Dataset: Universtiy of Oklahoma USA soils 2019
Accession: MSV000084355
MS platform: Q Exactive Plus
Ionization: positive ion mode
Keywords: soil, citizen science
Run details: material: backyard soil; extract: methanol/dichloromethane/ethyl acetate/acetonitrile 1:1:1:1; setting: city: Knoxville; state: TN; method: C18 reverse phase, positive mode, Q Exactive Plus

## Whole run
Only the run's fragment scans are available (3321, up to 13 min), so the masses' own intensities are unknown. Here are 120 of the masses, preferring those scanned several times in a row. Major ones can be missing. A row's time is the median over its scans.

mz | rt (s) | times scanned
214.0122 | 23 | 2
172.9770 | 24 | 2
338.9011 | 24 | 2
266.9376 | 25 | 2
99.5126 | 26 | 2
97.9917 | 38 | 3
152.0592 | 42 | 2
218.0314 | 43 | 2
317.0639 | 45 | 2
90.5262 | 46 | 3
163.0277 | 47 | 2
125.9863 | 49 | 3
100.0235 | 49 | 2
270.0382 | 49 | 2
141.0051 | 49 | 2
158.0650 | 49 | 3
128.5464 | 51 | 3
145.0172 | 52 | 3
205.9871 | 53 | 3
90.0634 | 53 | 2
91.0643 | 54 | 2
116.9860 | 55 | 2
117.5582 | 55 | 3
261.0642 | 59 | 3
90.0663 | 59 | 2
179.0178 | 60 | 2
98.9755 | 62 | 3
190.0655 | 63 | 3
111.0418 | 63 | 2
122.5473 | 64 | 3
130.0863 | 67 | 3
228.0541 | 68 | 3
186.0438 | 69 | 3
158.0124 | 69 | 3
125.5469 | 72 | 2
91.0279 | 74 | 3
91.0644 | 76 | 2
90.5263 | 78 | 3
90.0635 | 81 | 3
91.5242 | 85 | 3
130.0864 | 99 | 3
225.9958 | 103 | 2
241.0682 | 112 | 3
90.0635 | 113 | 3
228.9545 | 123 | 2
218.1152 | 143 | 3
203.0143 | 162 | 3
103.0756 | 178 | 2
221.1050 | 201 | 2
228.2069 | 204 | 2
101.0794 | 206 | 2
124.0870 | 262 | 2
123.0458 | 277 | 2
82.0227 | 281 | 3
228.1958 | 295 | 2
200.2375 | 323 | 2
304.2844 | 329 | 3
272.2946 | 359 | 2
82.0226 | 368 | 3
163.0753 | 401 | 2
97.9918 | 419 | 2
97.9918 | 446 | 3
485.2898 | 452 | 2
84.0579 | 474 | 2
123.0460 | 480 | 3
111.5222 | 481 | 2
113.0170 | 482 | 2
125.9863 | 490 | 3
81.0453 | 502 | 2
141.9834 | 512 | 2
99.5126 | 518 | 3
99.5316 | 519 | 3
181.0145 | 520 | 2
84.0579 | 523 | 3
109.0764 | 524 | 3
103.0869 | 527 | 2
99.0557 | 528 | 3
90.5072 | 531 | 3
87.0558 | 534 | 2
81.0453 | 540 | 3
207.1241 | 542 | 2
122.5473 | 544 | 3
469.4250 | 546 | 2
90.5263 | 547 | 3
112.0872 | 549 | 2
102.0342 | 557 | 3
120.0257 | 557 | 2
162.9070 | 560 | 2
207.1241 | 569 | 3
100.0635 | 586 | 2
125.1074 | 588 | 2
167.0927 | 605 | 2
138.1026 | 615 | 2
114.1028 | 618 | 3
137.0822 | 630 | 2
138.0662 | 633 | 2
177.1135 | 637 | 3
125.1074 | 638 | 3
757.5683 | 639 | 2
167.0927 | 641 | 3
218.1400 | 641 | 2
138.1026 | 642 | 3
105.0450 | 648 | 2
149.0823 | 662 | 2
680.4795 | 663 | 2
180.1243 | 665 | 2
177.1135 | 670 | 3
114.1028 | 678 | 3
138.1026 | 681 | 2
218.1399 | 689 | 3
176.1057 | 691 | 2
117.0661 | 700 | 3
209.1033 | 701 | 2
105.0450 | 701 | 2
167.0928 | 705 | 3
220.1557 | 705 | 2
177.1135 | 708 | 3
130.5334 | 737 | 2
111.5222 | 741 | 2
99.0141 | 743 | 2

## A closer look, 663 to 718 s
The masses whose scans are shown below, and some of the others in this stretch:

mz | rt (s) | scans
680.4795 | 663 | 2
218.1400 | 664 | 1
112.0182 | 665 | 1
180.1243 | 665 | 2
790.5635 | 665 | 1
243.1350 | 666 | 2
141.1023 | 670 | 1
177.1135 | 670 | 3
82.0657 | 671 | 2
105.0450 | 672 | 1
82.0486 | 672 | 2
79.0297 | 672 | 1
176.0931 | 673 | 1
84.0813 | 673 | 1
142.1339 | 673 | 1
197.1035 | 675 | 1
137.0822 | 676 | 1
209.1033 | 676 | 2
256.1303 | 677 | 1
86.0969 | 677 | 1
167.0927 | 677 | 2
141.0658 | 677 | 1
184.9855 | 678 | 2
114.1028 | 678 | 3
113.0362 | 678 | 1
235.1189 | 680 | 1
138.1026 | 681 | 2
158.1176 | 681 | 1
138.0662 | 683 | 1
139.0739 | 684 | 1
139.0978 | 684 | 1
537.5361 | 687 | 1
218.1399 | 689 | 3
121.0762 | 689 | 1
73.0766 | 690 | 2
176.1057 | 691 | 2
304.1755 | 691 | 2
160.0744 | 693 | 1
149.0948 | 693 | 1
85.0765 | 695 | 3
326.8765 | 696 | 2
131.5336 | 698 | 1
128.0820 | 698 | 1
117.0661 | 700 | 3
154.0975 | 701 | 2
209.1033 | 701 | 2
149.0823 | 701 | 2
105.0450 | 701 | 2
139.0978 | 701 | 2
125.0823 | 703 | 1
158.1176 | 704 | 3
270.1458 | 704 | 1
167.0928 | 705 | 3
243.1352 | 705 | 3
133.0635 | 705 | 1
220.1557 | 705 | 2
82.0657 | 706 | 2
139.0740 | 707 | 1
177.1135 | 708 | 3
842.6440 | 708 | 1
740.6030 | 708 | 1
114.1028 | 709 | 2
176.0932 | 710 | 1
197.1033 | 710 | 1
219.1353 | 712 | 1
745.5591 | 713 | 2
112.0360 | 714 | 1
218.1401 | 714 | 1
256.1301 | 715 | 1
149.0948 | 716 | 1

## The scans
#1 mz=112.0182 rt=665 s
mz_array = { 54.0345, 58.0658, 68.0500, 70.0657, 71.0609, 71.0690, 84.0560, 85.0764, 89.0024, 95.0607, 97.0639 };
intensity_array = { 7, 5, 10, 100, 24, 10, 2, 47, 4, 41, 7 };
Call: No annotation.

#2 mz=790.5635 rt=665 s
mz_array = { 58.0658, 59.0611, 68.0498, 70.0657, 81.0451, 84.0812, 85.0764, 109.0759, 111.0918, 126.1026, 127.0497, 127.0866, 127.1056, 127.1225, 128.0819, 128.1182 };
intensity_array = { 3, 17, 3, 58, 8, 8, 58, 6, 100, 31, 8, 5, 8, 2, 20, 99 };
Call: Low-mass fragments fit 128.1182 C6H14N3+, 128.0819 C5H10N3O+, 127.0497 C5H7N2O2+, 126.1026 C6H12N3+, 111.0918 C6H11N2+, 109.0759 C6H9N2+, 85.0764 C4H9N2+, 84.0812 C5H10N+, 81.0451 C4H5N2+, 70.0657 C4H8N+, 59.0611 C2H7N2+. Possible markers: 70.0657 (proline immonium).

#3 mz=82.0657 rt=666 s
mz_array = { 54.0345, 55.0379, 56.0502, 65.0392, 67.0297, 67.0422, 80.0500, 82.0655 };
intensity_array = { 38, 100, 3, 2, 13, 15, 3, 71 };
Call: Ion C5H8N+, likely [M+H]+ of C5H7N; structure open.

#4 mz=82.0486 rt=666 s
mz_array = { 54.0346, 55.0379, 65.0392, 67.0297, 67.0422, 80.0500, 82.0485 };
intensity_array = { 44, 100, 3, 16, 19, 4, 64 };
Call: Precursor loses HCN to 55.0379.

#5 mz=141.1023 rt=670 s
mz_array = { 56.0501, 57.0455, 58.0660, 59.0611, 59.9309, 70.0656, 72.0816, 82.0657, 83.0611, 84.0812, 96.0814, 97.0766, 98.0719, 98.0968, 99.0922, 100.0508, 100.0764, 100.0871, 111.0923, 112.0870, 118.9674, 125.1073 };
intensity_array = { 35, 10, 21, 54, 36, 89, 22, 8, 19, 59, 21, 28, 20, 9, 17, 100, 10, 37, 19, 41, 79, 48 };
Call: Best ion formula, uncertain: C7H13N2O+.
Peaks:
111.0923: C6H11N2+ (loss of CH2O)
100.0764: C5H10NO+ (loss of C2H3N)
99.0922: C5H11N2+ (loss of C2H2O)
98.0968: C6H12N+ (loss of HNCO)
97.0766: C5H9N2+ (loss of C2H4O)
96.0814: C6H10N+ (loss of CH3NO)
84.0812: C5H10N+ (loss of C2H3NO)
83.0611: C4H7N2+ (loss of C3H6O)
82.0657: C5H8N+ (loss of C2H5NO)
72.0816: C4H10N+ (loss of C3H3NO)
70.0656: C4H8N+ (loss of C3H5NO)
59.0611: C2H7N2+ (loss of C5H6O)
58.0660: C3H8N+ (loss of C4H5NO)
57.0455: C2H5N2+ (loss of C5H8O)
56.0501: C3H6N+ (loss of C4H7NO)

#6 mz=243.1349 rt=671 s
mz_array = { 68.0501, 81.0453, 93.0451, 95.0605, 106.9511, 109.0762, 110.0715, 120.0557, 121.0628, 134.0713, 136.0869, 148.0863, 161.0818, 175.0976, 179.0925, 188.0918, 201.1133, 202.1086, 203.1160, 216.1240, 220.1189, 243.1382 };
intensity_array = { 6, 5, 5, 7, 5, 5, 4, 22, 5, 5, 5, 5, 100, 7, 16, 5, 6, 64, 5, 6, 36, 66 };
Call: Low-mass fragments fit 136.0869 C7H10N3+, 120.0557 C6H6N3+, 109.0762 C6H9N2+, 95.0605 C5H7N2+, 68.0501 C4H6N+.

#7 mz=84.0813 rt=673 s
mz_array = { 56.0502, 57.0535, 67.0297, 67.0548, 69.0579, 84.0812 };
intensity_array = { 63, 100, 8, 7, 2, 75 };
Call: Ion C5H10N+, likely [M+H]+ of C5H9N; structure open.

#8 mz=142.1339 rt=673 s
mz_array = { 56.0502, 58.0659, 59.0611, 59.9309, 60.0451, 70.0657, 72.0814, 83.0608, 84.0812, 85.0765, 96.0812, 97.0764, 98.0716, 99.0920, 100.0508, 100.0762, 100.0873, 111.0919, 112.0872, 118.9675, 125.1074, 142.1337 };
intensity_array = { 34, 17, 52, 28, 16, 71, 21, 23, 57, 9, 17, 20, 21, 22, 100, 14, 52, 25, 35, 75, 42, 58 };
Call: Composition C7H16N3+; not identified further.
Peaks:
142.1337: C7H16N3+ (precursor)
125.1074: C7H13N2+ (loss of NH3)
112.0872: C5H10N3+ (loss of C2H6)
111.0919: C6H11N2+ (loss of CH5N)
100.0873: C4H10N3+ (loss of C3H6)
99.0920: C5H11N2+ (loss of C2H5N)
98.0716: C4H8N3+ (loss of C3H8)
97.0764: C5H9N2+ (loss of C2H7N)
96.0812: C6H10N+ (loss of CH6N2)
85.0765: C4H9N2+ (loss of C3H7N)
84.0812: C5H10N+ (loss of C2H6N2)
83.0608: C4H7N2+ (loss of C3H9N)
72.0814: C4H10N+ (loss of C3H6N2)
70.0657: C4H8N+ (loss of C3H8N2)
59.0611: C2H7N2+ (loss of C5H9N)
58.0659: C3H8N+ (loss of C4H8N2)
56.0502: C3H6N+ (loss of C4H10N2)

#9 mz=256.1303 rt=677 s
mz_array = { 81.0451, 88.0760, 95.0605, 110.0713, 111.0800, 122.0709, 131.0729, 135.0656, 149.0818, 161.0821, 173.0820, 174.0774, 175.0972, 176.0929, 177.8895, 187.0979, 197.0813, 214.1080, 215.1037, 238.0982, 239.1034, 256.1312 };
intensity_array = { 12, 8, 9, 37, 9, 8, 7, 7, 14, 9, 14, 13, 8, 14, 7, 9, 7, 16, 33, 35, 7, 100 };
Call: Low-mass fragments fit 135.0656 C5H11O4+, 122.0709 C6H8N3+, 110.0713 C5H8N3+, 95.0605 C5H7N2+, 88.0760 C4H10NO+, 81.0451 C4H5N2+. Possible markers: 110.0713 (histidine immonium).

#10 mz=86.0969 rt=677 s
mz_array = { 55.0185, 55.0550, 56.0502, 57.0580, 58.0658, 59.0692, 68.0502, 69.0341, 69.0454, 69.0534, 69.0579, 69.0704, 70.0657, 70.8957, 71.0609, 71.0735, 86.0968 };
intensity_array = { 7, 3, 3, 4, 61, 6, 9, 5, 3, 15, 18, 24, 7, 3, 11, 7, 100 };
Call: Ion C5H12N+, likely [M+H]+ of C5H11N; structure open.
Ranked candidates for C5H11N [M+H]+:
pentan-3-imine, CCC(=N)CC, p=0.06
pentan-2-imine, CCCC(C)=N, p=0.04
other, p=0.90
Peaks:
86.0968: C5H12N+ (precursor)
70.0657: C4H8N+ (loss of CH4)
69.0704: C5H9+ (loss of NH3)
58.0658: C3H8N+ (loss of C2H4)
56.0502: C3H6N+ (loss of C2H6)
55.0550: C4H7+ (loss of CH5N)

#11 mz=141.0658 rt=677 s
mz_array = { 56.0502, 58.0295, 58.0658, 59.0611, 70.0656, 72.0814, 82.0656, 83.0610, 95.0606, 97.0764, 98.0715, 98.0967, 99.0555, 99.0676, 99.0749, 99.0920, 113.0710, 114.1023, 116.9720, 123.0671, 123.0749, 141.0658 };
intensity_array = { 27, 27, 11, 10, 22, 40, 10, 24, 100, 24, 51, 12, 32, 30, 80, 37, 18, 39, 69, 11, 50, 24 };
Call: Ion C6H9N2O2+, likely [M+H]+ of C6H8N2O2; structure open.

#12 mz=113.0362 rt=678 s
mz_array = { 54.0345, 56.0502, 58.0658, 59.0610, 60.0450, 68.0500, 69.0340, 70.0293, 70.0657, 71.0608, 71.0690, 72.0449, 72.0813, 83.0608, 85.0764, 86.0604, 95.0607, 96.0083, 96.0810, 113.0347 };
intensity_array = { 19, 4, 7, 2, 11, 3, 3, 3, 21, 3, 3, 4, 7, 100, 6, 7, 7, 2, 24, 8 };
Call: Ion C4H5N2O2+, likely [M+H]+ of C4H4N2O2; structure open. Some main peaks are unassigned, so the spectrum may be mixed.

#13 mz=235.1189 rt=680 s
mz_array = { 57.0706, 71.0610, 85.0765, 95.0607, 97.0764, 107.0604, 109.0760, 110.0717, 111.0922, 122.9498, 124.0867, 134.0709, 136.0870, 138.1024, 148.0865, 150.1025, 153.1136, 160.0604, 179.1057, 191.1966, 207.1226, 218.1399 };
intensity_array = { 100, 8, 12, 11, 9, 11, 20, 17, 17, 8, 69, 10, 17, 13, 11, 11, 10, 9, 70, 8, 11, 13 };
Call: Ion C11H15N4O2+, likely [M+H]+ of C11H14N4O2; structure open.
Ranked candidates for C11H14N4O2 [M+H]+:
Cyclo(his-pro), O=C1C(Cc2cnc[nH]2)N=C(O)C2CCCN12, p=0.39
other, p=0.61
Peaks:
179.1057: C9H13N3O+•
153.1136: C7H13N4+ (loss of C4H2O2)
150.1025: C8H12N3+ (loss of C3H3NO2)
148.0865: C8H10N3+ (loss of C3H5NO2)
138.1024: C7H12N3+ (loss of C4H3NO2)
136.0870: C7H10N3+ (loss of C4H5NO2)
134.0709: C7H8N3+ (loss of C4H7NO2)
124.0867: C6H10N3+ (loss of C5H5NO2)
111.0922: C6H11N2+ (loss of C5H4N2O2)
110.0717: C5H8N3+ (loss of C6H7NO2)
109.0760: C6H9N2+ (loss of C5H6N2O2)
107.0604: C6H7N2+ (loss of C5H8N2O2)
97.0764: C5H9N2+ (loss of C6H6N2O2)
95.0607: C5H7N2+ (loss of C6H8N2O2)
85.0765: C4H9N2+ (loss of C7H6N2O2)
71.0610: C3H7N2+ (loss of C8H8N2O2)
57.0706: C4H9+ (loss of C7H6N4O2)

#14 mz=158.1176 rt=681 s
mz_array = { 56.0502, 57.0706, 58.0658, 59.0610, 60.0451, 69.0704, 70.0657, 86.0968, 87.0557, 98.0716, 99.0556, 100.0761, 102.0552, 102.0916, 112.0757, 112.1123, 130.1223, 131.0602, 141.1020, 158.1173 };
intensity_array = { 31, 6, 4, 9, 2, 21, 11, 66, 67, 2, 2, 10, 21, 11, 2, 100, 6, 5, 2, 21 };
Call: Ion C8H16NO2+, likely [M+H]+ of C8H15NO2; structure open.
Ranked candidates for C8H15NO2 [M+H]+:
2-(ethenylamino)-4-methylpentanoic acid, C=CNC(CC(C)C)C(=O)O, p=0.13
2-methyl-4-(2-methylpropyl)-1,3-oxazolidin-5-one, CC(C)CC1NC(C)OC1=O, p=0.04
other, p=0.83
Peaks:
158.1173: C8H16NO2+ (precursor)
130.1223: C7H16NO+ (loss of CO)
112.1123: C7H14N+ (loss of CH2O2)
102.0916: C5H12NO+ (loss of C3H4O)
102.0552: C4H8NO2+ (loss of C4H8)
100.0761: C5H10NO+ (loss of C3H6O)
86.0968: C5H12N+ (loss of C3H4O2)
70.0657: C4H8N+ (loss of C4H8O2)
69.0704: C5H9+ (loss of C3H7NO2)
58.0658: C3H8N+ (loss of C5H8O2)
57.0706: C4H9+ (loss of C4H7NO2)
56.0502: C3H6N+ (loss of C5H10O2)

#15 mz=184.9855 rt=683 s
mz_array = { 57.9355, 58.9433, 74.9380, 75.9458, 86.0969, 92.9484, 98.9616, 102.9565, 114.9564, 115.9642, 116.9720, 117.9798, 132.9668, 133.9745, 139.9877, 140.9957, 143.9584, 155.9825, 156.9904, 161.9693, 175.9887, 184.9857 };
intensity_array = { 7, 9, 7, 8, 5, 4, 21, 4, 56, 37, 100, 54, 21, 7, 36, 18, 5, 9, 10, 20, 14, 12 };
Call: Likely inorganic or metal-containing ion.

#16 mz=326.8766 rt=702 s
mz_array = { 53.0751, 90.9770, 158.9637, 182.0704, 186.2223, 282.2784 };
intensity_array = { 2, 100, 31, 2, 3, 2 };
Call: Reads as salt cluster ion (C2H6O6Cl2Na4K+).

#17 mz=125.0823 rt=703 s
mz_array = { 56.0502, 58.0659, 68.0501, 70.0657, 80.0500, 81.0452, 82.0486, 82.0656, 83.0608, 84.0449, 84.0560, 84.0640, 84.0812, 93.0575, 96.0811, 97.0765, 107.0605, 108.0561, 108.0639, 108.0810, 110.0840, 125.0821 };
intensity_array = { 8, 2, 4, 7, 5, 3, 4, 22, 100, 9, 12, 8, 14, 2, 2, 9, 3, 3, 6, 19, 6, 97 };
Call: Ranked ion formulas (unconfirmed): C5H9N4+ 0.62. Top candidate: [M+H]+ of C5H8N4. If C5H9N4+: assigned product ions: 84.0560 C3H6N3+, 83.0608 C4H7N2+, 70.0657 C4H8N+, 56.0502 C3H6N+.

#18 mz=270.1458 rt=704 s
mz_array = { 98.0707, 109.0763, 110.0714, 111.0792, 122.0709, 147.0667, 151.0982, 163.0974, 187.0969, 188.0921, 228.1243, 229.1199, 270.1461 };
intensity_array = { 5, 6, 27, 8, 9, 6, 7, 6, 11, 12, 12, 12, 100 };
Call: Best ion formula, uncertain: C13H16N7+. A better scan would help confirm this.
Peaks:
270.1461: C13H16N7+ (precursor)
229.1199: C11H13N6+ (loss of C2H3N)
228.1243: C12H14N5+ (loss of CH2N2)
163.0974: C8H11N4+ (loss of C5H5N3)
151.0982: C7H11N4+ (loss of C6H5N3)
147.0667: C7H7N4+ (loss of C6H9N3)
122.0709: C6H8N3+ (loss of C7H8N4)
110.0714: C5H8N3+ (loss of C8H8N4)
109.0763: C6H9N2+ (loss of C7H7N5)
98.0707: C4H8N3+ (loss of C9H8N4)

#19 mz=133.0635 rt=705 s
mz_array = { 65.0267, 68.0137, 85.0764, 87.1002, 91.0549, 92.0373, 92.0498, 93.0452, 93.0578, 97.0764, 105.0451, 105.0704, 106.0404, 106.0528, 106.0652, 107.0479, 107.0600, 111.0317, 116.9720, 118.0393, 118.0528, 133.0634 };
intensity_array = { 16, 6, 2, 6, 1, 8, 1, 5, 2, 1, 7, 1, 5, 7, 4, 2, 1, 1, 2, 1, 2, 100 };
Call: Precursor loses HCN to 106.0528. Low-mass fragments fit 105.0704 C8H9+, 105.0451 C6H5N2+, 93.0452 C5H5N2+, 92.0498 C6H6N+, 91.0549 C7H7+.

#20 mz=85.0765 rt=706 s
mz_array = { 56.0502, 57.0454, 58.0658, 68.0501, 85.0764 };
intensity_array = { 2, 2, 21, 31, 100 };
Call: Ion C4H9N2+, likely [M+H]+ of C4H8N2; structure open.
Ranked candidates for C4H8N2 [M+H]+:
4-aminobutanenitrile, N#CCCCN, p=0.11
2-methylpropane-1,3-diimine, CC(C=N)C=N, p=0.04
other, p=0.85
Peaks:
85.0764: C4H9N2+ (precursor)
68.0501: C4H6N+ (loss of NH3)
58.0658: C3H8N+ (loss of HCN)
57.0454: C2H5N2+ (loss of C2H4)
56.0502: C3H6N+ (loss of CH3N)

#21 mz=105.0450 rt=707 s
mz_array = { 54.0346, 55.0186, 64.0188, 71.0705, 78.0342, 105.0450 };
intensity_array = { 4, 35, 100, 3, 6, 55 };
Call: Best ion formula, uncertain: C6H5N2+. A better scan would help confirm this.
Peaks:
105.0450: C6H5N2+ (precursor)
78.0342: C5H4N+ (loss of HCN)
64.0188: C4H2N+ (loss of C2H3N)

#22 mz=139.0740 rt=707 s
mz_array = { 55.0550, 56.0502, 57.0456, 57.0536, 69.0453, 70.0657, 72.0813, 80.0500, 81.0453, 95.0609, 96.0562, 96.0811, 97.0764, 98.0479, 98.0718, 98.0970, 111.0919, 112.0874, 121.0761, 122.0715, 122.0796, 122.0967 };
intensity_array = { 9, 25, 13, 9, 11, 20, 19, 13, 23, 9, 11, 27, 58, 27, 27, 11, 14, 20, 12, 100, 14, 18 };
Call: Low-mass fragments fit 122.0715 C6H8N3+, 97.0764 C5H9N2+, 95.0609 C5H7N2+, 81.0453 C4H5N2+, 80.0500 C5H6N+, 72.0813 C4H10N+, 70.0657 C4H8N+, 69.0453 C3H5N2+, 55.0550 C4H7+. Possible markers: 70.0657 (proline immonium).

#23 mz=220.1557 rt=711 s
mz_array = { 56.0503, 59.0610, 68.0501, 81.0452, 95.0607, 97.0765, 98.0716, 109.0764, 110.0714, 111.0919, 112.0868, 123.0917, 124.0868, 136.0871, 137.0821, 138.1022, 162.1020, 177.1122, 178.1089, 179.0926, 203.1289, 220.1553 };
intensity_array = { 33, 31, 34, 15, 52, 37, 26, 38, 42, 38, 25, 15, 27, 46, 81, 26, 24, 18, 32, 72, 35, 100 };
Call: Best ion formula, uncertain: C11H18N5+.
Peaks:
220.1553: C11H18N5+ (precursor)
203.1289: C11H15N4+ (loss of NH3)
178.1089: C8H12N5+ (loss of C3H6)
162.1020: C9H12N3+ (loss of C2H6N2)
138.1022: C7H12N3+ (loss of C4H6N2)
137.0821: C6H9N4+ (loss of C5H9N)
136.0871: C7H10N3+ (loss of C4H8N2)
124.0868: C6H10N3+ (loss of C5H8N2)
123.0917: C7H11N2+ (loss of C4H7N3)
112.0868: C5H10N3+ (loss of C6H8N2)
111.0919: C6H11N2+ (loss of C5H7N3)
110.0714: C5H8N3+ (loss of C6H10N2)
109.0764: C6H9N2+ (loss of C5H9N3)
98.0716: C4H8N3+ (loss of C7H10N2)
97.0765: C5H9N2+ (loss of C6H9N3)
95.0607: C5H7N2+ (loss of C6H11N3)
81.0452: C4H5N2+ (loss of C7H13N3)
68.0501: C4H6N+ (loss of C7H12N4)
59.0610: C2H7N2+ (loss of C9H11N3)
56.0503: C3H6N+ (loss of C8H12N4)

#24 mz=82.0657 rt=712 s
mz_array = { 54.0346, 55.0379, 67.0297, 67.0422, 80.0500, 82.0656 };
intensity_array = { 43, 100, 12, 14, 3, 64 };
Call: Ion C5H8N+, likely [M+H]+ of C5H7N; structure open.

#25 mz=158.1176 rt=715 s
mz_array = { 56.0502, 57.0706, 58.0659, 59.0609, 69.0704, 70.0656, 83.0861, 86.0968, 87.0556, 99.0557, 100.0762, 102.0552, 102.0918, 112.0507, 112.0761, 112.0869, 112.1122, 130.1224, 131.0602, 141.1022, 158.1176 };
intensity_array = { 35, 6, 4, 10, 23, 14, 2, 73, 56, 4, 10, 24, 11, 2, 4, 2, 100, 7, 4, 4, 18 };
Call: Ion C8H16NO2+, likely [M+H]+ of C8H15NO2; structure open.
Ranked candidates for C8H15NO2 [M+H]+:
2-(ethenylamino)-4-methylpentanoic acid, C=CNC(CC(C)C)C(=O)O, p=0.13
2-methyl-4-(2-methylpropyl)-1,3-oxazolidin-5-one, CC(C)CC1NC(C)OC1=O, p=0.04
other, p=0.83
Peaks:
158.1176: C8H16NO2+ (precursor)
130.1224: C7H16NO+ (loss of CO)
112.1122: C7H14N+ (loss of CH2O2)
102.0918: C5H12NO+ (loss of C3H4O)
102.0552: C4H8NO2+ (loss of C4H8)
100.0762: C5H10NO+ (loss of C3H6O)
86.0968: C5H12N+ (loss of C3H4O2)
70.0656: C4H8N+ (loss of C4H8O2)
69.0704: C5H9+ (loss of C3H7NO2)
57.0706: C4H9+ (loss of C4H7NO2)
56.0502: C3H6N+ (loss of C5H10O2)

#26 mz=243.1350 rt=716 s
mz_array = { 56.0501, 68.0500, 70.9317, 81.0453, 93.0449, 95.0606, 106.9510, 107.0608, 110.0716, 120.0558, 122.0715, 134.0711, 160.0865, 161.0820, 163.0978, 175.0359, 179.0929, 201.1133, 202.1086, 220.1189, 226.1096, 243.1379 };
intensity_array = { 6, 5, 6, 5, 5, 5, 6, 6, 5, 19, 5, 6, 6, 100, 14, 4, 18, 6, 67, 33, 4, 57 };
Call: Low-mass fragments fit 160.0865 C9H10N3+, 134.0711 C7H8N3+, 120.0558 C6H6N3+, 107.0608 C6H7N2+, 93.0449 C5H5N2+, 81.0453 C4H5N2+, 68.0500 C4H6N+, 56.0501 C3H6N+.

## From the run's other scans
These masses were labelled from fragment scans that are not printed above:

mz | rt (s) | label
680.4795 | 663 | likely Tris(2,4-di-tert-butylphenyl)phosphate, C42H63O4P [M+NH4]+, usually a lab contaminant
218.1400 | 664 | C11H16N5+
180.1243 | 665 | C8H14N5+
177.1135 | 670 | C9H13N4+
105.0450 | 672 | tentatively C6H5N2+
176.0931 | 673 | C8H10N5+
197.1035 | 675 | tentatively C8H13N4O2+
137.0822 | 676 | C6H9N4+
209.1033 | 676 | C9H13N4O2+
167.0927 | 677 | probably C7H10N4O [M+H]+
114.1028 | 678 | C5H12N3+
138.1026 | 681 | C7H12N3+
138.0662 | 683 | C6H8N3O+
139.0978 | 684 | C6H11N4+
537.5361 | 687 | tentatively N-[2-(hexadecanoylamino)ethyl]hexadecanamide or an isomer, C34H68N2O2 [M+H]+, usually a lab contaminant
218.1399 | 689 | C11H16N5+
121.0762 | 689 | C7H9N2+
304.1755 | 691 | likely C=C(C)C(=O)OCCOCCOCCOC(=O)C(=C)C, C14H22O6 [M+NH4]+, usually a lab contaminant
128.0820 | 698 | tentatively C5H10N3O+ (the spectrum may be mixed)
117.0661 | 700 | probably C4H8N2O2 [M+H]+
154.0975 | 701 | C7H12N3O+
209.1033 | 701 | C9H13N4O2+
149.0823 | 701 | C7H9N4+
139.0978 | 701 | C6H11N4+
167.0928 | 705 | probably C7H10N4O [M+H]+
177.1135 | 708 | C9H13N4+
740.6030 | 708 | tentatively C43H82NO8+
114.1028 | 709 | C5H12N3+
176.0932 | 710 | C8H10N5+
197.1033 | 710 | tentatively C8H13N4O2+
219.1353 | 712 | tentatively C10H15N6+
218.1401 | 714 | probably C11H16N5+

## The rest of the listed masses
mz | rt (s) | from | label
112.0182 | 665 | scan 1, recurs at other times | no label (perhaps background, or a peak's tail)
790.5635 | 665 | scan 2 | no label
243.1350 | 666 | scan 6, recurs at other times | no label (perhaps background, or a peak's tail)
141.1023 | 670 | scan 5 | tentatively C7H13N2O+
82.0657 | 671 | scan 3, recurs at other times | probably C5H7N [M+H]+ (perhaps background, or a peak's tail)
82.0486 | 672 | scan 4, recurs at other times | no label (perhaps background, or a peak's tail)
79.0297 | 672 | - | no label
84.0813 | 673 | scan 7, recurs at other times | probably C5H9N [M+H]+ (perhaps background, or a peak's tail)
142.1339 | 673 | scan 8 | C7H16N3+
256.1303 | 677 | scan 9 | no label
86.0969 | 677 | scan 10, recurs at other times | probably C5H11N [M+H]+ (perhaps background, or a peak's tail)
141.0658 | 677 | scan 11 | probably C6H8N2O2 [M+H]+
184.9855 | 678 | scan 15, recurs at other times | probably an inorganic or metal-containing ion (perhaps background, or a peak's tail)
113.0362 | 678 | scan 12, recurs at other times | probably C4H4N2O2 [M+H]+ (the spectrum may be mixed) (perhaps background, or a peak's tail)
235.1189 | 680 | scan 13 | probably C11H14N4O2 [M+H]+
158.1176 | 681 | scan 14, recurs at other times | probably C8H15NO2 [M+H]+ (perhaps background, or a peak's tail)
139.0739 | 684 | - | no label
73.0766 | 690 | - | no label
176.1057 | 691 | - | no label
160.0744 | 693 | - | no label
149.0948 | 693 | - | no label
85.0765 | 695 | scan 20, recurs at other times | probably C4H8N2 [M+H]+ (perhaps background, or a peak's tail)
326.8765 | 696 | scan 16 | probably a salt cluster ion
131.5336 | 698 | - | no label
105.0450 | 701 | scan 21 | tentatively C6H5N2+
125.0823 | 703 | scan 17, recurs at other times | no label (perhaps background, or a peak's tail)
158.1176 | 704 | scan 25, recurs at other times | probably C8H15NO2 [M+H]+ (perhaps background, or a peak's tail)
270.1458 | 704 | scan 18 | tentatively C13H16N7+
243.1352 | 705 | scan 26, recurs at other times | no label (perhaps background, or a peak's tail)
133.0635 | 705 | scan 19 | no label
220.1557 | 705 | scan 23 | tentatively C11H18N5+
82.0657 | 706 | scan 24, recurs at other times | probably C5H7N [M+H]+ (perhaps background, or a peak's tail)
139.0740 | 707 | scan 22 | no label
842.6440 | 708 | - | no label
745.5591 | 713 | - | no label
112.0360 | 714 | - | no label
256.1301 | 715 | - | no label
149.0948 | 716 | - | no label